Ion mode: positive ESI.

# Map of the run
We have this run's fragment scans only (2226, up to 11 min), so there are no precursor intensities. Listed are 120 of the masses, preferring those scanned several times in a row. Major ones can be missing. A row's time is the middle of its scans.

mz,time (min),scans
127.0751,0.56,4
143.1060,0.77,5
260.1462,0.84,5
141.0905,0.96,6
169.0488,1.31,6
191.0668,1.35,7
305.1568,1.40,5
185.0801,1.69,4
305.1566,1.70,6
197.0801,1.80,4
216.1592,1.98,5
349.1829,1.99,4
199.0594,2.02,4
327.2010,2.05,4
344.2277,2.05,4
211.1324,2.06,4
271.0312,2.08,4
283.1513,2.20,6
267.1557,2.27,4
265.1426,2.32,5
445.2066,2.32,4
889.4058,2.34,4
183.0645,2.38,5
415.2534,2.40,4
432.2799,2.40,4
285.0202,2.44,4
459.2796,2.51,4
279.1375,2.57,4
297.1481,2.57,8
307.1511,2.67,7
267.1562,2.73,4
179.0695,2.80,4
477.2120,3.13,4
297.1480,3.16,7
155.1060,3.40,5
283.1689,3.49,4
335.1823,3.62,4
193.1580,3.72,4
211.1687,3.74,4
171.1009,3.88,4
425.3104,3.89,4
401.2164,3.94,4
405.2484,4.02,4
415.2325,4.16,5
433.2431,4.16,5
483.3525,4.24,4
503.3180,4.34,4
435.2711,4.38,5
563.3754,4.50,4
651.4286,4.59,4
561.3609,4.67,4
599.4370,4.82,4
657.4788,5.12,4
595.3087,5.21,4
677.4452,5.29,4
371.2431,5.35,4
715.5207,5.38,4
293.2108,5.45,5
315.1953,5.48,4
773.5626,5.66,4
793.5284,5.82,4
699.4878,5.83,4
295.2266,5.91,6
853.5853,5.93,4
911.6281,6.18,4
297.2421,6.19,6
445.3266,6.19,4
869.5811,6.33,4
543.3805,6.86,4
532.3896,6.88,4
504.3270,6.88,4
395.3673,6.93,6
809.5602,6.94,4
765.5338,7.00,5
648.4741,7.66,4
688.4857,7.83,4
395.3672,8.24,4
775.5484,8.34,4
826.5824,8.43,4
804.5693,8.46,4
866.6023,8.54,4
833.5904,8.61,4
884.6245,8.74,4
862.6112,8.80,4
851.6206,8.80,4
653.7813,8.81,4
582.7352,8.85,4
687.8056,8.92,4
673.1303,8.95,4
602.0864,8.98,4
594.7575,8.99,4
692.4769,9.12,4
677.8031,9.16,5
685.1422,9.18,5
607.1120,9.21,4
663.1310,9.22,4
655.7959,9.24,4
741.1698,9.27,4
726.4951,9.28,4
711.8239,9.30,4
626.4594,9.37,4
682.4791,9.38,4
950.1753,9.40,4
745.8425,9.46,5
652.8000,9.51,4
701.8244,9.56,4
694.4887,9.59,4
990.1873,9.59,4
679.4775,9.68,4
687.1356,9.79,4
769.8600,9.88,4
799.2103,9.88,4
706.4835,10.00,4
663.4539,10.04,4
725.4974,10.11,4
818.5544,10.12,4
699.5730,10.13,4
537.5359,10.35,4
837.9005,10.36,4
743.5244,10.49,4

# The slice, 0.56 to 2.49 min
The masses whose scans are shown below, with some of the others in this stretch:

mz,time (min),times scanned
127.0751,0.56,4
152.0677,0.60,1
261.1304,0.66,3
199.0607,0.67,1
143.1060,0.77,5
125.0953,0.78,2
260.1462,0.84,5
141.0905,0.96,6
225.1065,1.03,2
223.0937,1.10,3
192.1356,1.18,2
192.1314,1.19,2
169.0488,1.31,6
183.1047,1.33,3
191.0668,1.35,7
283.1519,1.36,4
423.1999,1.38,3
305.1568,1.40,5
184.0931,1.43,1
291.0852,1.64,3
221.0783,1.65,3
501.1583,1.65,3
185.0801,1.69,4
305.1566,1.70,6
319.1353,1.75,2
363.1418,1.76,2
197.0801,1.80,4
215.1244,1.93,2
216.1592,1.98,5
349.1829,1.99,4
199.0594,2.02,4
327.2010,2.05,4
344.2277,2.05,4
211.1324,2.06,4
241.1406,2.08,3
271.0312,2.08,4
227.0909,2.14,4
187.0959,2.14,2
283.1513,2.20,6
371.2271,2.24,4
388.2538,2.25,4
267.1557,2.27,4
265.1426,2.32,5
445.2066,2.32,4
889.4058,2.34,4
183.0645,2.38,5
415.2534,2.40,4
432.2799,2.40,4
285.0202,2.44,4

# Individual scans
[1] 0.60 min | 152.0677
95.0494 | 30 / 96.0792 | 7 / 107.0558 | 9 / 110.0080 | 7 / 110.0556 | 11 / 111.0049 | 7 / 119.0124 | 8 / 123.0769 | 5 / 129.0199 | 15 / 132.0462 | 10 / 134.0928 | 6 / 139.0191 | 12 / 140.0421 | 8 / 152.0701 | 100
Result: Losses from the precursor: C2H2O to 110.0556. No confident formula. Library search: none.

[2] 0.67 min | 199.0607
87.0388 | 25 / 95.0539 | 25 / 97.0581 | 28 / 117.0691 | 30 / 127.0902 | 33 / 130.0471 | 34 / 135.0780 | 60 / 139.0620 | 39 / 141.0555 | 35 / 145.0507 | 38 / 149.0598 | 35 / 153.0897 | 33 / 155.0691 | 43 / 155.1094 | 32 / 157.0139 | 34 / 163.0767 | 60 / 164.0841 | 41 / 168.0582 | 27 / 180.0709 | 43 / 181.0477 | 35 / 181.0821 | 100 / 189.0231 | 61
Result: Composition C9H11O5+; not identified further. This scan alone may not settle the call.

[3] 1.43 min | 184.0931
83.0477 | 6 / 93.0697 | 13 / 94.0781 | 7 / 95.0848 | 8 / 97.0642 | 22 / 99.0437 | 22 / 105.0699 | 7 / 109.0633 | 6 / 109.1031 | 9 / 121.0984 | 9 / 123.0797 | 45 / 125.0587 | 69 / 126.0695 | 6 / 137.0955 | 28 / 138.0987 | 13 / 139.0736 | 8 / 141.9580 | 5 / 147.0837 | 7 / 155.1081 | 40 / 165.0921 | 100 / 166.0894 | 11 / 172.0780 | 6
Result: No confident formula. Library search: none.

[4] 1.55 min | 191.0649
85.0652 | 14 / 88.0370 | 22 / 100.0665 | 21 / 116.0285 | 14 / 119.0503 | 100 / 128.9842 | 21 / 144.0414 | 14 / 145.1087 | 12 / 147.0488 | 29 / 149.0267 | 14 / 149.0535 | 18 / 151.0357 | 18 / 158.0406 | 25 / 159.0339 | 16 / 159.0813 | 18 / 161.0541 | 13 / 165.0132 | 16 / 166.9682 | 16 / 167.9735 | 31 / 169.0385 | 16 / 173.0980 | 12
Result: Losses from the precursor: CH2O to 161.0541, C2H2O to 149.0535. No confident formula. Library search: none.

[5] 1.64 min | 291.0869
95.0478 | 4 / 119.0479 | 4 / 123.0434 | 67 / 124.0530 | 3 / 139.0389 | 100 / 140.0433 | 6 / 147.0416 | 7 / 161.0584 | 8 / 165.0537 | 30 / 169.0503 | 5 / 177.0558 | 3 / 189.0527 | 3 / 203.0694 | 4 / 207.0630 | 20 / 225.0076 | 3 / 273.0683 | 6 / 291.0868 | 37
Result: Level 2: epicatechin | C15H14O6 | [M+H]+ | Oc1cc(O)c2c(c1)OC(c1ccc(O)c(O)c1)C(O)C2 Ambiguous: 3`,4,4`,5,7-Pentahydroxyflavan (Oc1cc(O)c2c(c1)OC(c1ccc(O)c(O)c1)CC2O) fits too.
Fragment ions: 291.0868: C15H15O6+ precursor; 165.0537: C9H9O3+; 161.0584: C10H9O2+; 139.0389: C7H7O3+; 123.0434: C7H7O2+; 119.0479: C8H7O+; 95.0478: C6H7O+

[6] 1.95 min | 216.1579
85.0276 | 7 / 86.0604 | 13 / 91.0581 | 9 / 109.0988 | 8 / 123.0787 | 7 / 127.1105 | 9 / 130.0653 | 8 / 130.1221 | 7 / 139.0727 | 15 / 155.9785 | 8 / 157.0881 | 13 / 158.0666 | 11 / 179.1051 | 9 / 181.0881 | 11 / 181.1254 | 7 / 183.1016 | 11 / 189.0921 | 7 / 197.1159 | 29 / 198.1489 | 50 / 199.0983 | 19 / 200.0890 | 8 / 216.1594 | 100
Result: Low-mass fragments fit 130.1221 C7H16NO+, 86.0604 C4H8NO+, 85.0276 C4H5O2+. No confident formula. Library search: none.

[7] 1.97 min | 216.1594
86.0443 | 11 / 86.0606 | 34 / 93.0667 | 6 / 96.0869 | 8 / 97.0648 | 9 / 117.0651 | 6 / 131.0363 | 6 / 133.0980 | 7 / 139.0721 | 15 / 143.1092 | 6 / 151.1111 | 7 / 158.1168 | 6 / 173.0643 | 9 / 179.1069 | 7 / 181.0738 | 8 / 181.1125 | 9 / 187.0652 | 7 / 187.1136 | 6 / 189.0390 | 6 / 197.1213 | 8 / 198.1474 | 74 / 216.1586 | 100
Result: Composition C11H22NO3+; not identified further.
Fragment ions: 216.1586: C11H22NO3+ precursor; 198.1474: C11H20NO2+ loss of H2O; 158.1168: C8H16NO2+ loss of C3H6O; 151.1111: C10H15O+; 97.0648: C6H9O+; 86.0606: C4H8NO+

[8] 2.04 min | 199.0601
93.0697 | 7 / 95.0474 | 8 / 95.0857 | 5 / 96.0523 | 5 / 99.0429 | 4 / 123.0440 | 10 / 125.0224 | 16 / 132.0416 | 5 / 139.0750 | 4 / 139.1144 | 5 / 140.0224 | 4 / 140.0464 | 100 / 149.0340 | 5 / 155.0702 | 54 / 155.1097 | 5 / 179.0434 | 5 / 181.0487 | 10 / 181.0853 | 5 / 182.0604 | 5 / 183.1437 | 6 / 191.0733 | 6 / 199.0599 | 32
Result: Level 3: C9H10O5 | [M+H]+ | Syringic acid or isomer | COc1cc(C(=O)O)cc(OC)c1O.
Fragment ions: 199.0599: C9H11O5+ precursor; 181.0487: C9H9O4+ loss of H2O; 155.0702: C8H11O3+ loss of CO2; 140.0464: C7H8O3+•; 125.0224: C6H5O3+ loss of C3H6O2; 123.0440: C7H7O2+ loss of C2H4O3

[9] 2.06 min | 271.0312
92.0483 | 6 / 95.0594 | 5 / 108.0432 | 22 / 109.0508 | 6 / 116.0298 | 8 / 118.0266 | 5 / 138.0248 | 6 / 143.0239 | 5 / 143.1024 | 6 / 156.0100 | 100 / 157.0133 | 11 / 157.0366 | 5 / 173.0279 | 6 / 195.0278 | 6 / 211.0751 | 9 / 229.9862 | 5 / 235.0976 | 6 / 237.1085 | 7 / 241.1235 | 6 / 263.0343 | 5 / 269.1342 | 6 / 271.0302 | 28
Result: Best structure, with high confidence: sulfamethizole, Cc1nnc(NS(=O)(=O)c2ccc(N)cc2)s1 (C9H10N4O2S2, [M+H]+).
Chance of each structure for C9H10N4O2S2 [M+H]+: 100% sulfamethizole, Cc1nnc(NS(=O)(=O)c2ccc(N)cc2)s1; 0% not listed
Fragment ions: 271.0302: C9H11N4O2S2+ precursor; 156.0100: C6H6NO2S+ (piece *S(=O)(=O)c1ccc(N)cc1); 109.0508: C4H5N4+; 108.0432: C6H6NO+; 95.0594: C5H7N2+; 92.0483: C6H6N+ (piece *c1ccc(N)cc1)

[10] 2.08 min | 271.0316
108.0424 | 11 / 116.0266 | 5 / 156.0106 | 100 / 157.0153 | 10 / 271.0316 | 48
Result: [M+H]+ of sulfamethizole (C9H10N4O2S2); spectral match. Cc1nnc(NS(=O)(=O)c2ccc(N)cc2)s1 Regioisomers cannot be ruled out by MS2.
Fragment ions: 271.0316: C9H11N4O2S2+ precursor; 156.0106: C6H6NO2S+ (piece *S(=O)(=O)c1ccc(N)cc1); 116.0266: C3H6N3S+; 108.0424: C4H4N4+•

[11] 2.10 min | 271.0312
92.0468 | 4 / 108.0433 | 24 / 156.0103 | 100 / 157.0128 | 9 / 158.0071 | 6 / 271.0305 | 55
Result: C9H10N4O2S2, seen as [M+H]+. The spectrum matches sulfamethizole, c1(N)ccc(S(=O)(=O)Nc2nnc(C)s2)cc1 (MSI level 2). Stereochemistry is not determined.
Fragment ions: 271.0305: C9H11N4O2S2+ precursor; 156.0103: C6H6NO2S+ (piece *S(=O)(=O)c1ccc(N)cc1); 108.0433: C6H6NO+

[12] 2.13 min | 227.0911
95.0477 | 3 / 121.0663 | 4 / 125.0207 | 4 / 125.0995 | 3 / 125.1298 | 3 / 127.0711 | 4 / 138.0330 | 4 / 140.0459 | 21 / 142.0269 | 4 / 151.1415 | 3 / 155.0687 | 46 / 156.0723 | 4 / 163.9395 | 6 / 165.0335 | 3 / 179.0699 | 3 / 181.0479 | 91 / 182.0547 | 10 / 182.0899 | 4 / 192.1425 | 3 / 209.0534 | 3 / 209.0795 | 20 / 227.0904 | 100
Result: C11H15O5+; most likely C11H14O5 as [M+H]+. No structure assigned. Likely class: Organooxygen compounds.
Chance of each structure for C11H14O5 [M+H]+: 33% COc1cc(C(=O)CCO)cc(OC)c1O; 15% 3-hydroxy-1-(2-hydroxy-4,5-dimethoxyphenyl)propan-1-one, COc1cc(O)c(C(=O)CCO)cc1OC; 6% 3-hydroxy-1-(3-hydroxy-4,5-dimethoxyphenyl)propan-1-one, COc1cc(C(=O)CCO)cc(O)c1OC; 3% 3-hydroxy-1-(2-hydroxy-4,6-dimethoxyphenyl)propan-1-one, COc1cc(O)c(C(=O)CCO)c(OC)c1; 43% not listed
Fragment ions: 227.0904: C11H15O5+ precursor; 209.0795: C11H13O4+ loss of H2O; 181.0479: C9H9O4+ loss of C2H6O; 155.0687: C8H11O3+ loss of C3H4O2; 140.0459: C7H8O3+•

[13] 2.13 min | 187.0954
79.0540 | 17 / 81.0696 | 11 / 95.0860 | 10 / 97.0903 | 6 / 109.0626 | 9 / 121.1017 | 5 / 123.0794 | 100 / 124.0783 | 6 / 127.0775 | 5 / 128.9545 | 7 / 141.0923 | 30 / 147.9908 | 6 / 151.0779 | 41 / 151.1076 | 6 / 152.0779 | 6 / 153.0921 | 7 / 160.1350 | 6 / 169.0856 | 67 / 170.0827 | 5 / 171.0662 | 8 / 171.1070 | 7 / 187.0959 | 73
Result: C9H15O4+; most likely C9H14O4 as [M+H]+. No structure assigned.
Chance of each structure for C9H14O4 [M+H]+: 6% 3-(7-oxooxepan-2-yl)propanoic acid, O=C(O)CCC1CCCCC(=O)O1; 94% not listed
Fragment ions: 187.0959: C9H15O4+ precursor; 169.0856: C9H13O3+ loss of H2O; 123.0794: C8H11O+ loss of CH2O2 + H2O; 95.0860: C7H11+ loss of C2H4O4; 81.0696: C6H9+; 79.0540: C6H7+

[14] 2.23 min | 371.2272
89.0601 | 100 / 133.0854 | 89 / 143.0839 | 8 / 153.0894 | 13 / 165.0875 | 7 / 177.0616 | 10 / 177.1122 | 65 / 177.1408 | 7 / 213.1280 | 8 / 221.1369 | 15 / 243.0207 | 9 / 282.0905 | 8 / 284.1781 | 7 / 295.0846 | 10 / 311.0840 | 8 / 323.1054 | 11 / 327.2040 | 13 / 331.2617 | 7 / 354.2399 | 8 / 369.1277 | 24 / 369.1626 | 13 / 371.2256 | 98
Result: Composition C16H35O9+; not identified further.
Fragment ions: 371.2256: C16H35O9+ precursor; 221.1369: C10H21O5+; 177.1122: C8H17O4+; 153.0894: C9H13O2+; 143.0839: C11H11+; 133.0854: C6H13O3+; 89.0601: C4H9O2+

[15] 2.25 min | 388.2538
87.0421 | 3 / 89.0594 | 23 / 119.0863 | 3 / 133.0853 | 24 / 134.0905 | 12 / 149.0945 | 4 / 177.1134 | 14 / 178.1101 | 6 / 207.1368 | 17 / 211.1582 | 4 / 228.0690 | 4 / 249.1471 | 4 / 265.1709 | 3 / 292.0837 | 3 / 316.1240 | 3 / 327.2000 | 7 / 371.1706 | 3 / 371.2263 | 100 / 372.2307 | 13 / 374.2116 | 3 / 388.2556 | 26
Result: [M+NH4]+ of C16H34O9, probably Octaethylene glycol, OCCOCCOCCOCCOCCOCCOCCOCCO. Likely class: Organooxygen compounds.
Chance of each structure for C16H34O9 [M+NH4]+: 79% Octaethylene glycol, OCCOCCOCCOCCOCCOCCOCCOCCO; 21% not listed
Fragment ions: 388.2556: C16H38NO9+ precursor; 371.2263: C16H35O9+ loss of NH3; 327.2000: C14H31O8+ (piece *OCCOCCOCCOCCOCCOCCOCCO); 207.1368: C13H19O2+; 177.1134: C11H15NO+•; 133.0853: C6H13O3+ (piece *CCOCCOCCO); 89.0594: C4H9O2+ (piece *CCOCCO)

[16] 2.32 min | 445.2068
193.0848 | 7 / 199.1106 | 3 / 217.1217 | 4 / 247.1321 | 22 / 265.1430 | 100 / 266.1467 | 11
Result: [M+H]+ of C21H32O10; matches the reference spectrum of C1OC2(C)CC(OC3OC(CO)C(O)C(O)C3O)CC1(C)C2(O)C=CC(C)=CC(=O)O. No standard was run, so an isomer is possible. Belongs to Lipids and lipid-like molecules > Prenol lipids.
Fragment ions: 265.1430: C15H21O4+; 247.1321: C15H19O3+; 217.1217: C14H17O2+; 199.1106: C14H15O+; 193.0848: C11H13O3+

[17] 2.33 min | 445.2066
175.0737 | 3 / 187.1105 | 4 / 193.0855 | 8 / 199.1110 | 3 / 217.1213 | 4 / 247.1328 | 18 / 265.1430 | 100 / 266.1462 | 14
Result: Level 2: C21H32O10 | [M+H]+ | CC(C=CC1(O)C2(C)COC1(C)CC(OC1OC(CO)C(O)C(O)C1O)C2)=CC(=O)O A positional isomer or stereoisomer could give the same spectrum.
Fragment ions: 265.1430: C15H21O4+; 247.1328: C15H19O3+; 217.1213: C14H17O2+; 199.1110: C14H15O+; 193.0855: C11H13O3+; 187.1105: C13H15O+

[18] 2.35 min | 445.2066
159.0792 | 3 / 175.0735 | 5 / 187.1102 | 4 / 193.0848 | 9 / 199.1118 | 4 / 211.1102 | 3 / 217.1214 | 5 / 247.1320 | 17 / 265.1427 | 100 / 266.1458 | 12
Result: Level 2: C21H32O10 | [M+H]+ | C1(O)(C=CC(C)=CC(=O)O)C2(C)COC1(C)CC(OC1OC(CO)C(O)C(O)C1O)C2 No standard was run, so an isomer is possible. (Lipids and lipid-like molecules / Prenol lipids).
Fragment ions: 265.1427: C15H21O4+; 247.1320: C15H19O3+; 217.1214: C14H17O2+; 211.1102: C15H15O+; 199.1118: C14H15O+; 193.0848: C11H13O3+; 187.1102: C13H15O+; 159.0792: C11H11O+

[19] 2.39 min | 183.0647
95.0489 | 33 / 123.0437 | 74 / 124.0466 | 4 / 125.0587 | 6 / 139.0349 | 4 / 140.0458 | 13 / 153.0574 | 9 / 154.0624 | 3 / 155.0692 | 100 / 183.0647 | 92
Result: C9H11O4+; most likely C9H10O4 as [M+H]+. No structure assigned.
Chance of each structure for C9H10O4 [M+H]+: 28% Syringaldehyde, COc1cc(C=O)cc(OC)c1O; 3% 5-hydroxy-2,4-dimethoxybenzaldehyde, COc1cc(OC)c(C=O)cc1O; 3% 4-hydroxy-2,5-dimethoxybenzaldehyde, COc1cc(C=O)c(OC)cc1O; 66% not listed
Fragment ions: 183.0647: C9H11O4+ precursor; 155.0692: C8H11O3+ loss of CO; 140.0458: C7H8O3+•; 125.0587: C7H9O2+ loss of C2H2O2; 123.0437: C7H7O2+ loss of C2H4O2; 95.0489: C6H7O+ loss of C3H4O3

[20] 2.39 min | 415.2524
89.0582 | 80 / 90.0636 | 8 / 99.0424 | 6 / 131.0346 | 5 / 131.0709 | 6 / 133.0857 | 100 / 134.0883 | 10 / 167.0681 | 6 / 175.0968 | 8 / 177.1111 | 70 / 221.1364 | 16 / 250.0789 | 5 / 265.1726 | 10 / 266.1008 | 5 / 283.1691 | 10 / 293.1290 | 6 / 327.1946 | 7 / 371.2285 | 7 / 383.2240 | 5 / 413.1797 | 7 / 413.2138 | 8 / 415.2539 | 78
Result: [M+H]+ of C18H38O10, probably Nonaethylene glycol, OCCOCCOCCOCCOCCOCCOCCOCCOCCO. Likely class: Organooxygen compounds. This scan alone may not settle the call.
Chance of each structure for C18H38O10 [M+H]+: 89% Nonaethylene glycol, OCCOCCOCCOCCOCCOCCOCCOCCOCCO; 11% not listed
Fragment ions: 415.2539: C18H39O10+ precursor; 221.1364: C10H21O5+ (piece *CCOCCOCCOCCOCCO); 177.1111: C8H17O4+ (piece *CCOCCOCCOCCO); 133.0857: C6H13O3+ (piece *CCOCCOCCO)

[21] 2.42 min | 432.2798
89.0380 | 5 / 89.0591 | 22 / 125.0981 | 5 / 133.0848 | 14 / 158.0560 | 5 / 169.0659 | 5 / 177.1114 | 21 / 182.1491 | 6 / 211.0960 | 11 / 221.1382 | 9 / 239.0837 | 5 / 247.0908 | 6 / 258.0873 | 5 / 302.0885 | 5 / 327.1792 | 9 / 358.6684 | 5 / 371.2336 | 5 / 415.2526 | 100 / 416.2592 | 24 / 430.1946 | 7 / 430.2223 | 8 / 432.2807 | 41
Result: Appears at about the same time as scan 20, and together they fit one molecule, C18H38O10, as [M+H]+ there and [M+NH4]+ here. That would make the ion C18H42NO10+.
Fragment ions: 432.2807: C18H42NO10+ precursor; 415.2526: C18H39O10+ loss of NH3; 221.1382: C10H21O5+; 211.0960: C11H15O4+; 177.1114: C8H17O4+; 133.0848: C6H13O3+; 89.0591: C4H9O2+; 89.0380: C7H5+

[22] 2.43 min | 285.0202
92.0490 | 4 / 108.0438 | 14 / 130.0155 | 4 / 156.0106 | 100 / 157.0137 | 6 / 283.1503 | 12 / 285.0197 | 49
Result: Best structure, with high confidence: Sulfachloropyridazine, Nc1ccc(S(=O)(=O)Nc2ccc(Cl)nn2)cc1 (C10H9ClN4O2S, [M+H]+). Likely class: Benzene and substituted derivatives.
Chance of each structure for C10H9ClN4O2S [M+H]+: 90% Sulfachloropyridazine, Nc1ccc(S(=O)(=O)Nc2ccc(Cl)nn2)cc1; 4% Sulfaclozine, Nc1ccc(S(=O)(=O)Nc2cncc(Cl)n2)cc1; 6% not listed
Fragment ions: 285.0197: C10H10ClN4O2S+ precursor; 156.0106: C6H6NO2S+ (piece *S(=O)(=O)c1ccc(N)cc1); 108.0438: C6H6NO+; 92.0490: C6H6N+ (piece *c1ccc(N)cc1)

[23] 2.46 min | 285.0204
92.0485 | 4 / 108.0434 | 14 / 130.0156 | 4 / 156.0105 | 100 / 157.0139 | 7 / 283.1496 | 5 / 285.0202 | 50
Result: Best structure, with high confidence: Sulfachloropyridazine, Nc1ccc(S(=O)(=O)Nc2ccc(Cl)nn2)cc1 (C10H9ClN4O2S, [M+H]+). Likely class: Benzene and substituted derivatives.
Chance of each structure for C10H9ClN4O2S [M+H]+: 91% Sulfachloropyridazine, Nc1ccc(S(=O)(=O)Nc2ccc(Cl)nn2)cc1; 4% Sulfaclozine, Nc1ccc(S(=O)(=O)Nc2cncc(Cl)n2)cc1; 5% not listed
Fragment ions: 285.0202: C10H10ClN4O2S+ precursor; 156.0105: C6H6NO2S+ (piece *S(=O)(=O)c1ccc(N)cc1); 130.0156: C4H5ClN3+ (piece *Nc1ccc(Cl)nn1); 108.0434: C6H6NO+

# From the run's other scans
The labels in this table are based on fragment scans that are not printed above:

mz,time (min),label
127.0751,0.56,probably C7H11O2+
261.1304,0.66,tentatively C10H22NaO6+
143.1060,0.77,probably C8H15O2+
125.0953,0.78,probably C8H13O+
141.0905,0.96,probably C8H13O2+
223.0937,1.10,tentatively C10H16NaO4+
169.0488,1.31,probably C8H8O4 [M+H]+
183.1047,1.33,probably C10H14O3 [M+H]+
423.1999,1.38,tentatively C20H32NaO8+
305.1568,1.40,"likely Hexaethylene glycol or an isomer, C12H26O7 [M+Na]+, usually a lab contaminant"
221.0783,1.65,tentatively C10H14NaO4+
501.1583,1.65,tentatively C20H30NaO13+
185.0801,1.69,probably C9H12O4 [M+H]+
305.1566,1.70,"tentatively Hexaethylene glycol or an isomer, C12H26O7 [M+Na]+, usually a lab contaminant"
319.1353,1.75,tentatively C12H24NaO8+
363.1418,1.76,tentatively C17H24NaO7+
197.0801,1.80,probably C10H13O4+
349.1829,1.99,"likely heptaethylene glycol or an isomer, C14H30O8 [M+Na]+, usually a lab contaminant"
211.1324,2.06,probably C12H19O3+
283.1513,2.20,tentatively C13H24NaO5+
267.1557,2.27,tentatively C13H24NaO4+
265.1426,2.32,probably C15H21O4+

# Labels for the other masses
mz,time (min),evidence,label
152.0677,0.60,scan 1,unlabelled
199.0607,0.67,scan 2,probably C9H11O5+
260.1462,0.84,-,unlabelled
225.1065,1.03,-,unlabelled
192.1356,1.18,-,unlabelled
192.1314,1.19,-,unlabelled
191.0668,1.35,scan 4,unlabelled
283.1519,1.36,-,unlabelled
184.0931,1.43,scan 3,unlabelled
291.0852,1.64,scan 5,"putatively epicatechin or an isomer, C15H14O6 [M+H]+"
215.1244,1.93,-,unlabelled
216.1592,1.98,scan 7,C11H22NO3+
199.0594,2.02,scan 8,"tentatively Syringic acid or an isomer, C9H10O5 [M+H]+"
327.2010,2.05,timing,"probably [M+H]+ of the molecule that gives 349.1829 (likely heptaethylene glycol or an isomer), usually a lab contaminant"
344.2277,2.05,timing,"probably [M+NH4]+ of the molecule that gives 349.1829 (likely heptaethylene glycol or an isomer), usually a lab contaminant"
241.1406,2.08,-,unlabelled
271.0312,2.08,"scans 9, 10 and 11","sulfamethizole, C9H10N4O2S2 [M+H]+, often an added standard"
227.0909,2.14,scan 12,probably C11H14O5 [M+H]+
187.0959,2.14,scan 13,probably C9H14O4 [M+H]+
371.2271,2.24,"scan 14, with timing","probably [M+H]+ of the molecule that gives 388.2538 (likely Octaethylene glycol), usually a lab contaminant"
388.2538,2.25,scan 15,"likely Octaethylene glycol, C16H34O9 [M+NH4]+, usually a lab contaminant"
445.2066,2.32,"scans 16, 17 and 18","putatively CC(C=CC1(O)C2(C)COC1(C)CC(OC1OC(CO)C(O)C(O)C1O)C2)=CC(=O)O or an isomer, C21H32O10 [M+H]+"
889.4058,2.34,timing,probably [2M+H]+ of the molecule that gives 445.2066 (C21H32O10)
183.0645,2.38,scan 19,probably C9H10O4 [M+H]+
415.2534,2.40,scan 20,"likely Nonaethylene glycol, C18H38O10 [M+H]+, usually a lab contaminant"
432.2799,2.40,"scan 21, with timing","probably [M+NH4]+ of the molecule that gives 415.2534 (likely Nonaethylene glycol), usually a lab contaminant"
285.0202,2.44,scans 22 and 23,"Sulfachloropyridazine, C10H9ClN4O2S [M+H]+, often an added standard"

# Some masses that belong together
- At 1.99 min, 3 masses probably come from one molecule, likely heptaethylene glycol or an isomer (C14H30O8), usually a lab contaminant: 349.1829 [M+Na]+, 327.2010 [M+H]+ and 344.2277 [M+NH4]+.
- At 2.25 min, 2 masses probably come from one molecule, likely Octaethylene glycol (C16H34O9), usually a lab contaminant: 388.2538 [M+NH4]+ and 371.2271 [M+H]+.
- At 2.32 min, 2 masses probably come from one molecule, putatively CC(C=CC1(O)C2(C)COC1(C)CC(OC1OC(CO)C(O)C(O)C1O)C2)=CC(=O)O or an isomer (C21H32O10): 445.2066 [M+H]+ and 889.4058 [2M+H]+.
- At 2.40 min, 2 masses probably come from one molecule, likely Nonaethylene glycol (C18H38O10), usually a lab contaminant: 415.2534 [M+H]+ and 432.2799 [M+NH4]+.